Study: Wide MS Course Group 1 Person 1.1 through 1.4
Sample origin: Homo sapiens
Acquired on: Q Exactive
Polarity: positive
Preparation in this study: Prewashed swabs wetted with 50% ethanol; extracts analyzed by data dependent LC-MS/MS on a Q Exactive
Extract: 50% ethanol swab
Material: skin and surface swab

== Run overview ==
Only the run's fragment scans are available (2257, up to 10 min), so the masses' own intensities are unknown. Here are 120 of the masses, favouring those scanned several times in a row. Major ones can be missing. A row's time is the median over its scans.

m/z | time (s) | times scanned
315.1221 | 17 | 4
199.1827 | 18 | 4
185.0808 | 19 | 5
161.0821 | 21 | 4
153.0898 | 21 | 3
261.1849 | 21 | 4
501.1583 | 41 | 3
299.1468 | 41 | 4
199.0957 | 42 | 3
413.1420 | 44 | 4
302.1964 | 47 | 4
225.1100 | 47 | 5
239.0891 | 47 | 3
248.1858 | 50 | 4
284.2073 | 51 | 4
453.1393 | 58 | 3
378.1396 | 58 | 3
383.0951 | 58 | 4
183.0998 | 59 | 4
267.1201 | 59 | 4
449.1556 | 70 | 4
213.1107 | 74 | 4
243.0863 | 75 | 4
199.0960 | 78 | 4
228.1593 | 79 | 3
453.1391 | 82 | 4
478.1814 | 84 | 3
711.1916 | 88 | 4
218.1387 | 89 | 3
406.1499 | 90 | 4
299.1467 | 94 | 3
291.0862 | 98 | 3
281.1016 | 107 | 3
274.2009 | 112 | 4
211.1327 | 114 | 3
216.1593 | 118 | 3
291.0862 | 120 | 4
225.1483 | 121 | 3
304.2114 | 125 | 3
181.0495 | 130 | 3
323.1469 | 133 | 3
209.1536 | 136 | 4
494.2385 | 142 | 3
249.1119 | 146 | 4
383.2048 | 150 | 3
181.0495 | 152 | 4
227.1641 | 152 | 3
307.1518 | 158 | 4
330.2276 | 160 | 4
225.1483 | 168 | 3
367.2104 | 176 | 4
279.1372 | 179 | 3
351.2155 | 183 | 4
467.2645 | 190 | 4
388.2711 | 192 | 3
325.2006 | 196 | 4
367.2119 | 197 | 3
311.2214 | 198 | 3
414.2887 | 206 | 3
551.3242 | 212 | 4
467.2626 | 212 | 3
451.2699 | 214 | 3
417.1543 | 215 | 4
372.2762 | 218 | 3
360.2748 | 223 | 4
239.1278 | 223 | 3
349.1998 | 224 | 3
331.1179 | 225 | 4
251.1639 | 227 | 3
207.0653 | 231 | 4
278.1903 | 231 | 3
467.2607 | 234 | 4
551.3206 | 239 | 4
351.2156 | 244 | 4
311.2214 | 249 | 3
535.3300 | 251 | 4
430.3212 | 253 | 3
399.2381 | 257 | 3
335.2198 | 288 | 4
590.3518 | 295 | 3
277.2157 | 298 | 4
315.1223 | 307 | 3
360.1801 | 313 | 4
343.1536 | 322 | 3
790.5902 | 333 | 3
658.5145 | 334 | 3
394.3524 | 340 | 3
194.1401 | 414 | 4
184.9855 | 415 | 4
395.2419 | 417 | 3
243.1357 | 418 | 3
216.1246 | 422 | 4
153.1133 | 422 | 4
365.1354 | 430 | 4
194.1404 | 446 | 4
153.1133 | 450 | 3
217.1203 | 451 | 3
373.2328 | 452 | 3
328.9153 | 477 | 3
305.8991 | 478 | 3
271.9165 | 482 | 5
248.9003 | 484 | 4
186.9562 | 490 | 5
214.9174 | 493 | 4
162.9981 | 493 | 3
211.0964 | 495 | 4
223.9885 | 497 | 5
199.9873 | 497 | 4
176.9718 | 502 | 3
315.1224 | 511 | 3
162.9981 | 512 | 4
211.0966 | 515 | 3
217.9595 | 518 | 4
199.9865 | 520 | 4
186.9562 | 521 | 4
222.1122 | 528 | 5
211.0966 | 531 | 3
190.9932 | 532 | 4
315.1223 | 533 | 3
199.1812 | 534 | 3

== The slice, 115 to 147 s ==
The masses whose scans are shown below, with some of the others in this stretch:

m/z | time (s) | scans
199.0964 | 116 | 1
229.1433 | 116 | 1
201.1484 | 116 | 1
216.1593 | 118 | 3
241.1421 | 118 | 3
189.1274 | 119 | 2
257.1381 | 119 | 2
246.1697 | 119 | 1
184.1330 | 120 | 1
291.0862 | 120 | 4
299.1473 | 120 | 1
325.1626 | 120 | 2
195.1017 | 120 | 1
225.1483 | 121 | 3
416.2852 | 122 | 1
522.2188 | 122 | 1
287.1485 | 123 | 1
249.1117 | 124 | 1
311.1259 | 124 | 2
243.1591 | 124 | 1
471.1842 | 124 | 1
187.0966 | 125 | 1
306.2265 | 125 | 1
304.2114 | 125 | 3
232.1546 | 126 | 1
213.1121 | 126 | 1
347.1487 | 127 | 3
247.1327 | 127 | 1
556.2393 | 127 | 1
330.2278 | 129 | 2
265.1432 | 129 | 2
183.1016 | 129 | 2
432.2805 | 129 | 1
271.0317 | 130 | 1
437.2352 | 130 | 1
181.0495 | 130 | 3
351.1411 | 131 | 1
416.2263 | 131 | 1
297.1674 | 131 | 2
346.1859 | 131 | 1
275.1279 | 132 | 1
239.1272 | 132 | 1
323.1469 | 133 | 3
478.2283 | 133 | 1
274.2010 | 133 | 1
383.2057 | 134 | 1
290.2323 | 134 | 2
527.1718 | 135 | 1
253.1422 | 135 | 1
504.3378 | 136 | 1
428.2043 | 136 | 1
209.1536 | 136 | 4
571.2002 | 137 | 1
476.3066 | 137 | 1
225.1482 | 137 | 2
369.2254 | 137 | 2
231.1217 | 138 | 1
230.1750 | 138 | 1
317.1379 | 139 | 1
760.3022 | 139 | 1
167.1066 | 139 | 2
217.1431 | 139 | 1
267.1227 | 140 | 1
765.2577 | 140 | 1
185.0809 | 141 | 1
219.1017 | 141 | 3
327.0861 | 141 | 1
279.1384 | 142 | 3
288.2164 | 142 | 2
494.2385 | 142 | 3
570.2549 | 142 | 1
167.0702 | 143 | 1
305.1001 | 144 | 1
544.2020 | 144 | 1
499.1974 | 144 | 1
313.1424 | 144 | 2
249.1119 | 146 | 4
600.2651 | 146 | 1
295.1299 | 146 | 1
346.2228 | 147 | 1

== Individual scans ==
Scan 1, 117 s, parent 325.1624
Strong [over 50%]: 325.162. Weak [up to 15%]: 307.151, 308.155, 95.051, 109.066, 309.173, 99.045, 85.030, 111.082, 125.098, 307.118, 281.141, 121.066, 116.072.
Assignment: Tentative composition C15H26NaO6+. A better scan would help confirm this.

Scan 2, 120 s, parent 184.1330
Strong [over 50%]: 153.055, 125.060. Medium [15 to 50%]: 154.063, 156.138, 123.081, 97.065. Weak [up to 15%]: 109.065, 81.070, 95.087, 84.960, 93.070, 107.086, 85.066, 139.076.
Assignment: Composition C10H18NO2+; not identified further. Confidence 0.99.

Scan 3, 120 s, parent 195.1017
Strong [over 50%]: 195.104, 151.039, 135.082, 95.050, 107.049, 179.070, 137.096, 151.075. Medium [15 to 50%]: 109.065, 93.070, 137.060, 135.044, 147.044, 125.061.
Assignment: Low-mass fragments fit 137.096 C9H13O+, 109.065 C7H9O+, 107.049 C7H7O+, 95.050 C6H7O+, 93.070 C7H9+.

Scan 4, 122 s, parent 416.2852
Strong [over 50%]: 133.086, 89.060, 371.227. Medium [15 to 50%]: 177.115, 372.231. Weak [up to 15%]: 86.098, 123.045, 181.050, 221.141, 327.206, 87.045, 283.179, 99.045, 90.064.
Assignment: Assigned product ions: 133.086 C6H13O3+, 89.060 C4H9O2+. Tentative composition C18H42NO9+. Confidence 0.84. Likely class: Organooxygen compounds.

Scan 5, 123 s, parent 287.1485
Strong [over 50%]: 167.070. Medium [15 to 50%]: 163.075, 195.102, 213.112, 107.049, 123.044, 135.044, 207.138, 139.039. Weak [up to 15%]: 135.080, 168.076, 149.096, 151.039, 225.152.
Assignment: Ion C14H23O6+, likely [M+H]+ of C14H22O6; structure open. Confidence 0.88.
Ranked candidates for C14H22O6 [M+H]+:
COc1cc(CCCO)cc(OC)c1OC(CO)CO, p=14%
other, p=86%

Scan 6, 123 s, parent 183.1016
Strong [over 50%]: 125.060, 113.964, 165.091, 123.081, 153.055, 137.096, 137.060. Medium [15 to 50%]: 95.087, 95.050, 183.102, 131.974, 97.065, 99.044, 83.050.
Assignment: Fragments: 165.091 C10H13O2+, 153.055 C8H9O3+, 137.096 C9H13O+, 137.060 C8H9O2+, 125.060 C7H9O2+, 95.050 C6H7O+. Ion C10H15O3+, likely [M+H]+ of C10H14O3; structure open. Confidence 0.80.

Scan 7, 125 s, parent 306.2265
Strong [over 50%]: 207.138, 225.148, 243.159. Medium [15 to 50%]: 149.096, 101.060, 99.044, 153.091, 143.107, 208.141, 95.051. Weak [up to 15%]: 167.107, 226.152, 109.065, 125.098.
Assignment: Ion C15H32NO5+, likely [M+NH4]+ of C15H28O5; structure open. A better scan would help confirm this. Confidence 0.80.

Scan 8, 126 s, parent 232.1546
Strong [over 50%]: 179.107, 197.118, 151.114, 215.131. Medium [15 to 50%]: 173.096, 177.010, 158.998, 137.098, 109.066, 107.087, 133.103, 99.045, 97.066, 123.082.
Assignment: Composition C11H22NO4+; not identified further. A better scan would help confirm this.

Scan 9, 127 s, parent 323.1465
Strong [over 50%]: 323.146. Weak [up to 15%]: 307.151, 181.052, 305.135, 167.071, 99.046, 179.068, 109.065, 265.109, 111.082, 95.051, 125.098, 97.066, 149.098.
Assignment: Tentative composition C15H24NaO6+. A better scan would help confirm this.

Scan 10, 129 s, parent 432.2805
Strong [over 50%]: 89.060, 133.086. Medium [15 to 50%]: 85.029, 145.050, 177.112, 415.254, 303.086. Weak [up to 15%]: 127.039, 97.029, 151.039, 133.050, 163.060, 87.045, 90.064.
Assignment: [M+NH4]+ of C18H38O10; best candidate, uncertain: Nonaethylene glycol, OCCOCCOCCOCCOCCOCCOCCOCCOCCO. Confidence 0.69. Likely class: Organooxygen compounds.
Ranked candidates for C18H38O10 [M+NH4]+:
Nonaethylene glycol, OCCOCCOCCOCCOCCOCCOCCOCCOCCO, p=69%
other, p=31%

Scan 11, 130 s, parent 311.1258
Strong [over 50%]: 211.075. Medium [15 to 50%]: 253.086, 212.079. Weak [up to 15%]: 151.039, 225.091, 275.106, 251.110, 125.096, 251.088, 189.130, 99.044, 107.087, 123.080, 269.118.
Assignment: Low-mass fragments fit 99.044 C5H7O2+.

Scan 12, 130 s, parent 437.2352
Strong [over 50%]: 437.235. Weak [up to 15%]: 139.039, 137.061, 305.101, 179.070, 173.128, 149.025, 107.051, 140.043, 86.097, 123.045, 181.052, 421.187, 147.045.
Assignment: Elutes with scan 10, and together they fit one molecule, C18H38O10, as [M+NH4]+ there and [M+Na]+ here. So this ion is probably C18H38NaO10+.

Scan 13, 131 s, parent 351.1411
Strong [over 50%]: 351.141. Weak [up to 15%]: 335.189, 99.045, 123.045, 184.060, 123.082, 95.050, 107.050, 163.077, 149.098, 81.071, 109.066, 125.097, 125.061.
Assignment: Tentative composition C16H24NaO7+. A better scan would help confirm this.

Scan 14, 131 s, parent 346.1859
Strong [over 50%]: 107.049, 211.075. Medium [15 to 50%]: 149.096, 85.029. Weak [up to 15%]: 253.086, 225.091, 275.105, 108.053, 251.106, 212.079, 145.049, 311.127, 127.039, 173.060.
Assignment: Ion C16H28NO7+, likely [M+NH4]+ of C16H24O7; structure open. Confidence 0.99.
Ranked candidates for C16H24O7 [M+NH4]+:
Rhododendrin, CC(CCc1ccc(O)cc1)OC1OC(CO)C(O)C(O)C1O, p=46%
CC(O)CCc1ccc(OC2OC(CO)C(O)C(O)C2O)cc1, p=17%
other, p=37%

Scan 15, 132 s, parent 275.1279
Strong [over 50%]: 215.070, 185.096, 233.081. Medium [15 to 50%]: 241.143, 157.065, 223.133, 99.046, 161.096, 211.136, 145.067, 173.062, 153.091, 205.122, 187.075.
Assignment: Assigned ions: 233.081 C13H13O4+, 215.070 C13H11O3+, 185.096 C13H13O+, 157.065 C11H9O+. Ion C16H19O4+, likely [M+H]+ of C16H18O4; structure open. Confidence 0.80.

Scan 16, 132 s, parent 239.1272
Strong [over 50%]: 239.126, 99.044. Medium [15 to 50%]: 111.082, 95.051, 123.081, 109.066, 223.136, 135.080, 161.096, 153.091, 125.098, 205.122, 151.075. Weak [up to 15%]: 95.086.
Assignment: Low-mass fragments fit 99.044 C5H7O2+, 95.086 C7H11+.

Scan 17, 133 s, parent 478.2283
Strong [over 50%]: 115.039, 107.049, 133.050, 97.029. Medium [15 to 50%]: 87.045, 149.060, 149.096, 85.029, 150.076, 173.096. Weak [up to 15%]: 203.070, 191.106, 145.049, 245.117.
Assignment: Marker ions: 107.049 hydroxybenzyl. [M+NH4]+ of C21H32O11; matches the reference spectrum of CC(CCc1ccc(O)cc1)OC1OC(COC2OCC(O)(CO)C2O)C(O)C(O)C1O. Stereochemistry is not determined. Compound class: Lipids and lipid-like molecules / Fatty Acyls.

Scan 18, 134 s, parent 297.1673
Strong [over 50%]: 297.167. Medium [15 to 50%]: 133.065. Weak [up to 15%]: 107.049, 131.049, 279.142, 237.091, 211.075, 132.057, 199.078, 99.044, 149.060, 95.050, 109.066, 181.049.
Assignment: Low-mass fragments fit 99.044 C5H7O2+, 95.050 C6H7O+.

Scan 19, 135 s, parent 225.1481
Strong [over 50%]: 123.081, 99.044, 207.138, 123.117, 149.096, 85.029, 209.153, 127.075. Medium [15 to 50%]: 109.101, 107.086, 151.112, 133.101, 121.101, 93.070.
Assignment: Assigned product ions: 207.138 C13H19O2+, 149.096 C10H13O+, 123.117 C9H15+, 99.044 C5H7O2+. Composition C13H21O3+; not identified further. Confidence 1.00.

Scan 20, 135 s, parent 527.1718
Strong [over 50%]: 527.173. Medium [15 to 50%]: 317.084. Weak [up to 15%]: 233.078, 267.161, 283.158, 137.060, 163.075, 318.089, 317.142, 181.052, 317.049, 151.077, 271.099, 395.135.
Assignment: Assigned ions: 317.084 C11H18NaO9+, 233.078 C11H14NaO4+, 163.075 C10H11O2+, 137.060 C8H9O2+. Ion C22H32NaO13+, likely [M+Na]+ of C22H32O13; structure open. Confidence 0.97.
Ranked candidates for C22H32O13 [M+Na]+:
COc1cc(C=CCO)cc(OC)c1OC1OC(COC2OCC(O)(CO)C2O)C(O)C(O)C1O, p=18%
other, p=82%

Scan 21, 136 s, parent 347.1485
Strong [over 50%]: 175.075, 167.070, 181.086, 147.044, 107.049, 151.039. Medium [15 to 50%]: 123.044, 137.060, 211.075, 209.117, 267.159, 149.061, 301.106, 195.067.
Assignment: Assigned ions: 181.086 C10H13O3+, 175.075 C11H11O2+, 167.070 C9H11O3+. Ion C19H23O6+, likely [M+H]+ of C19H22O6; structure open. Confidence 0.92.

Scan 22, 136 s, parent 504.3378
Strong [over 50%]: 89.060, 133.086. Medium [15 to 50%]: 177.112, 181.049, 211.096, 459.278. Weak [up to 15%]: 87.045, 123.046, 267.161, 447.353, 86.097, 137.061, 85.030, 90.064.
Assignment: Assigned product ions: 133.086 C6H13O3+, 89.060 C4H9O2+. Ion C22H50NO11+, likely [M+NH4]+ of C22H46O11; structure open. Confidence 0.80. Likely class: Organooxygen compounds.
Ranked candidates for C22H46O11 [M+NH4]+:
CCOCCOCCOCCOCCOCCOCCOCCOCCOCCOCCO, p=13%
OCCOCCOCCOCCOCCCCOCCOCCOCCOCCOCCO, p=8%
other, p=79%

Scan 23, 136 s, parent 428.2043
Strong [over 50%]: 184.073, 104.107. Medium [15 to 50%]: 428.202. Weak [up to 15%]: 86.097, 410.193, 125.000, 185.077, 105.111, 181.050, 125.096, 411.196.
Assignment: Likely the lipid LPC 9:1;O2 (C17H34NO9P, [M+H]+). Confidence 0.77.

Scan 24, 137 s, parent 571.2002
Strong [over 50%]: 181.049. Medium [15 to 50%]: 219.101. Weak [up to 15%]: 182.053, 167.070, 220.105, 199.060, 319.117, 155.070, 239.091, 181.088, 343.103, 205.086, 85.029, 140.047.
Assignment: Ion C26H35O14+, likely [M+H]+ of C26H34O14; structure open. Confidence 0.88.

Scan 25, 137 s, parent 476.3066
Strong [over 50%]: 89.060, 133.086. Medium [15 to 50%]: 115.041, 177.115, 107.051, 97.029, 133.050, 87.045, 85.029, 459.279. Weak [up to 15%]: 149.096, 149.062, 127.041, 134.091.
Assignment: Fragments: 133.086 C6H13O3+, 133.050 C5H9O4+, 97.029 C5H5O2+, 89.060 C4H9O2+, 87.045 C4H7O2+, 85.029 C4H5O2+. Composition C20H46NO11+; not identified further. Confidence 0.97.

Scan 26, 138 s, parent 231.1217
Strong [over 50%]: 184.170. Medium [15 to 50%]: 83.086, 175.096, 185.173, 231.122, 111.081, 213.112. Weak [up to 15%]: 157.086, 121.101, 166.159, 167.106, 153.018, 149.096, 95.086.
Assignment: Ion C11H19O5+, likely [M+H]+ of C11H18O5; structure open.

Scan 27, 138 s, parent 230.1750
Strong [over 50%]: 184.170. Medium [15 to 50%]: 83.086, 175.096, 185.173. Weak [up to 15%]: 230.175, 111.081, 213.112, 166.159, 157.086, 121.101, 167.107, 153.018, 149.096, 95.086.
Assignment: Ion C12H24NO3+, likely [M+H]+ of C12H23NO3; structure open. Confidence 0.98. Likely class: Carboxylic acids and derivatives.

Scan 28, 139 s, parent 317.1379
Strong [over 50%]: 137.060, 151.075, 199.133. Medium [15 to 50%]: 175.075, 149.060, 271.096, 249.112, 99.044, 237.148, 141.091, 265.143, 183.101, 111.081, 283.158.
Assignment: Precursor loses C2H6O to 271.096. Low-mass fragments fit 111.081 C7H11O+, 99.044 C5H7O2+.

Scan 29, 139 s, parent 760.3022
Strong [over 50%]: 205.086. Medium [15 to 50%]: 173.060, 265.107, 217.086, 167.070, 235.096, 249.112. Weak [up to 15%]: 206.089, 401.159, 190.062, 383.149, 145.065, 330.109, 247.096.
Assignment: [M+NH4]+ of Eleutheroside E (C34H46O18); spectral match. COc1cc(C2OCC3C(c4cc(OC)c(OC5OC(CO)C(O)C(O)C5O)c(OC)c4)OCC23)cc(OC)c1OC1OC(CO)C(O)C(O)C1O Regioisomers cannot be ruled out by MS2. Compound class: Lignans, neolignans and related compounds > Lignan glycosides.

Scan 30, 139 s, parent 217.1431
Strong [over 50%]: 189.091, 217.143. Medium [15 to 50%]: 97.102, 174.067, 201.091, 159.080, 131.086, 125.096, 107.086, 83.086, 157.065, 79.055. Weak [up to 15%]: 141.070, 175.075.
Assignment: Ion C11H21O4+, likely [M+H]+ of C11H20O4; structure open. Some main peaks are unassigned, so the spectrum may be mixed.

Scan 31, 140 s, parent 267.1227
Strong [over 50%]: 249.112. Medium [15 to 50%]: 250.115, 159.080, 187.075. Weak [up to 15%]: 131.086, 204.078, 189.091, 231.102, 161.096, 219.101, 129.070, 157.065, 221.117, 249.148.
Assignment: Peaks explained: 249.112 C14H17O4+, 231.102 C14H15O3+, 189.091 C12H13O2+, 187.075 C12H11O2+, 159.080 C11H11O+, 131.086 C10H11+. Ion C14H19O5+, likely [M+H]+ of C14H18O5; structure open. Confidence 0.95.

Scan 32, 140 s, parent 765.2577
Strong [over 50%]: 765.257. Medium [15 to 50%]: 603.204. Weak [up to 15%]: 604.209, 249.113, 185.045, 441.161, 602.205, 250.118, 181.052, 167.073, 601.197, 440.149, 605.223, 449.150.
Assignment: Appears at about the same time as scan 29, and the two masses fit one molecule, C34H46O18, as [M+NH4]+ there and [M+Na]+ here. Peaks explained: 603.204 C28H36NaO13+, 185.045 C8H9O5+. [M+Na]+ of C34H46O18. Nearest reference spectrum Eleutheroside E, OCC1OC(Oc2c(OC)cc(C3OCC4C(c5cc(OC)c(OC6OC(CO)C(O)C(O)C6O)c(OC)c5)OCC34)cc2OC)C(O)C(O)C1O; the fit is partial, so an isomer is as likely.

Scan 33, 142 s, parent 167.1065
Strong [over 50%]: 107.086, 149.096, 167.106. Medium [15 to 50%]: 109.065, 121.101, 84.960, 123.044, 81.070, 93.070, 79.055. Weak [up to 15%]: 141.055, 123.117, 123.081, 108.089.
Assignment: Composition C10H15O2+; not identified further. Confidence 1.00.

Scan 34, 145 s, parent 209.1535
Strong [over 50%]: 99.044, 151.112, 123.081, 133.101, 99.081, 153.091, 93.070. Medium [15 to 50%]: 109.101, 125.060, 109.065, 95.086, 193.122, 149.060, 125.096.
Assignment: Composition C13H21O2+; not identified further. Confidence 1.00.

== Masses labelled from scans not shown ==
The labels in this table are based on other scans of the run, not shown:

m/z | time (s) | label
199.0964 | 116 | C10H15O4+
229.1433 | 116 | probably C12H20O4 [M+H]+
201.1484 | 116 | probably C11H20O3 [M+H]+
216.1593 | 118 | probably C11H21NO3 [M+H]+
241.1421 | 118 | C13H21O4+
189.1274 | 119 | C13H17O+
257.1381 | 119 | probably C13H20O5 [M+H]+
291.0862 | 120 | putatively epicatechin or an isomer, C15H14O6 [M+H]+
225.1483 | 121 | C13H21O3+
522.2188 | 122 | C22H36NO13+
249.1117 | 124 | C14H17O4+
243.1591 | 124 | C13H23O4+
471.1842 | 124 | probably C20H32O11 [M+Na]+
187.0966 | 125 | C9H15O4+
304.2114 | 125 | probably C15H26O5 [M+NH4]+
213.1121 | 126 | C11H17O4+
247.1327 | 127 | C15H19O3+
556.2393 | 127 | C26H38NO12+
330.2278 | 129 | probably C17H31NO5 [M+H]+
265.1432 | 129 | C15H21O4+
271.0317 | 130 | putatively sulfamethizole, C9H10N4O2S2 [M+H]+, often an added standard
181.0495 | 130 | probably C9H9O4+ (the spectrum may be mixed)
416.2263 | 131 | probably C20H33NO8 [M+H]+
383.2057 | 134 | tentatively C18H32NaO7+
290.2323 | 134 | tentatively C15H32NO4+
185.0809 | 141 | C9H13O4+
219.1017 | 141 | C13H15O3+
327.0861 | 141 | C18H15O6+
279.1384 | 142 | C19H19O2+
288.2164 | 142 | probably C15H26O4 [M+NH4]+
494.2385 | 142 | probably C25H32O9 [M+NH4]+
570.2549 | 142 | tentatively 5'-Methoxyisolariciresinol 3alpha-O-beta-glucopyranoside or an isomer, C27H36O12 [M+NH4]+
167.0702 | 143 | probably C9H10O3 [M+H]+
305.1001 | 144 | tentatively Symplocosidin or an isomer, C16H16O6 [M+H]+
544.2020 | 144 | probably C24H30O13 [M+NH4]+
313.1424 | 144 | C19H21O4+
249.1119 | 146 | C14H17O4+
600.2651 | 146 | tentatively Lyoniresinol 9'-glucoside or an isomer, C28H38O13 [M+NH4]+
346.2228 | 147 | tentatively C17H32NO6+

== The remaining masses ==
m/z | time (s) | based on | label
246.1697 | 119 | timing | probably [M+NH4]+ of the molecule that gives 229.1433 (C12H20O4)
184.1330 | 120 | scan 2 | C10H18NO2+
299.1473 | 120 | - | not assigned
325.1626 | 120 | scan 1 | tentatively C15H26NaO6+
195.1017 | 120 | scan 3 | not assigned
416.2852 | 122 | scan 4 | tentatively C18H42NO9+
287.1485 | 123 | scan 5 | probably C14H22O6 [M+H]+
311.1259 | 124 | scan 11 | not assigned
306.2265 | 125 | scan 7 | probably C15H28O5 [M+NH4]+
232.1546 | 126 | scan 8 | probably C11H22NO4+
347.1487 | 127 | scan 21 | probably C19H22O6 [M+H]+
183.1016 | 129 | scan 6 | probably C10H14O3 [M+H]+
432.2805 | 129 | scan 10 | tentatively Nonaethylene glycol, C18H38O10 [M+NH4]+, usually a lab contaminant
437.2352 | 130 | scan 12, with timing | probably [M+Na]+ of the molecule that gives 432.2805 (tentatively Nonaethylene glycol), usually a lab contaminant
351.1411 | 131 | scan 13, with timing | probably [M+Na]+ of the molecule that gives 346.1859 (C16H24O7)
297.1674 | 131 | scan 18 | not assigned
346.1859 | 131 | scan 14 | probably C16H24O7 [M+NH4]+
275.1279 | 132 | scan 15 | probably C16H18O4 [M+H]+
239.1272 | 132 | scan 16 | not assigned
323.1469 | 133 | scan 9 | tentatively C15H24NaO6+
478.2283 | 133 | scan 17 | putatively CC(CCc1ccc(O)cc1)OC1OC(COC2OCC(O)(CO)C2O)C(O)C(O)C1O or an isomer, C21H32O11 [M+NH4]+
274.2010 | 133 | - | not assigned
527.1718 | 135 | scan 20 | probably C22H32O13 [M+Na]+
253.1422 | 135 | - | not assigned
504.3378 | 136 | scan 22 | probably C22H46O11 [M+NH4]+
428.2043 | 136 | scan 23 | likely LPC 9:1;O2, C17H34NO9P [M+H]+
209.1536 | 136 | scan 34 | C13H21O2+
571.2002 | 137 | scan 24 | probably C26H34O14 [M+H]+
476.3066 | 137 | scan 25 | C20H46NO11+
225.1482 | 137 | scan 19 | C13H21O3+
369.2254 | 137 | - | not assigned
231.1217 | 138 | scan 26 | probably C11H18O5 [M+H]+
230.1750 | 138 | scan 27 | probably C12H23NO3 [M+H]+
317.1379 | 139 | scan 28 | not assigned
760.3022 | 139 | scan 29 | putatively Eleutheroside E or an isomer, C34H46O18 [M+NH4]+
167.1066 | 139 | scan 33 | C10H15O2+
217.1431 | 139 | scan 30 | probably C11H20O4 [M+H]+ (the spectrum may be mixed)
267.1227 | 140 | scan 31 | probably C14H18O5 [M+H]+
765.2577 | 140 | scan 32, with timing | probably [M+Na]+ of the molecule that gives 760.3022 (putatively Eleutheroside E or an isomer)
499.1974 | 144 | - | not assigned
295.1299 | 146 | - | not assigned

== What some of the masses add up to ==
- At 116 s, 2 masses probably come from one molecule, C12H20O4: 229.1433 [M+H]+ and 246.1697 [M+NH4]+.
- At 129 s, 2 masses probably come from one molecule, tentatively Nonaethylene glycol (C18H38O10), usually a lab contaminant: 432.2805 [M+NH4]+ and 437.2352 [M+Na]+.
- At 131 s, 2 masses probably come from one molecule, C16H24O7: 346.1859 [M+NH4]+ and 351.1411 [M+Na]+.
- At 139 s, 2 masses probably come from one molecule, putatively Eleutheroside E or an isomer (C34H46O18): 760.3022 [M+NH4]+ and 765.2577 [M+Na]+.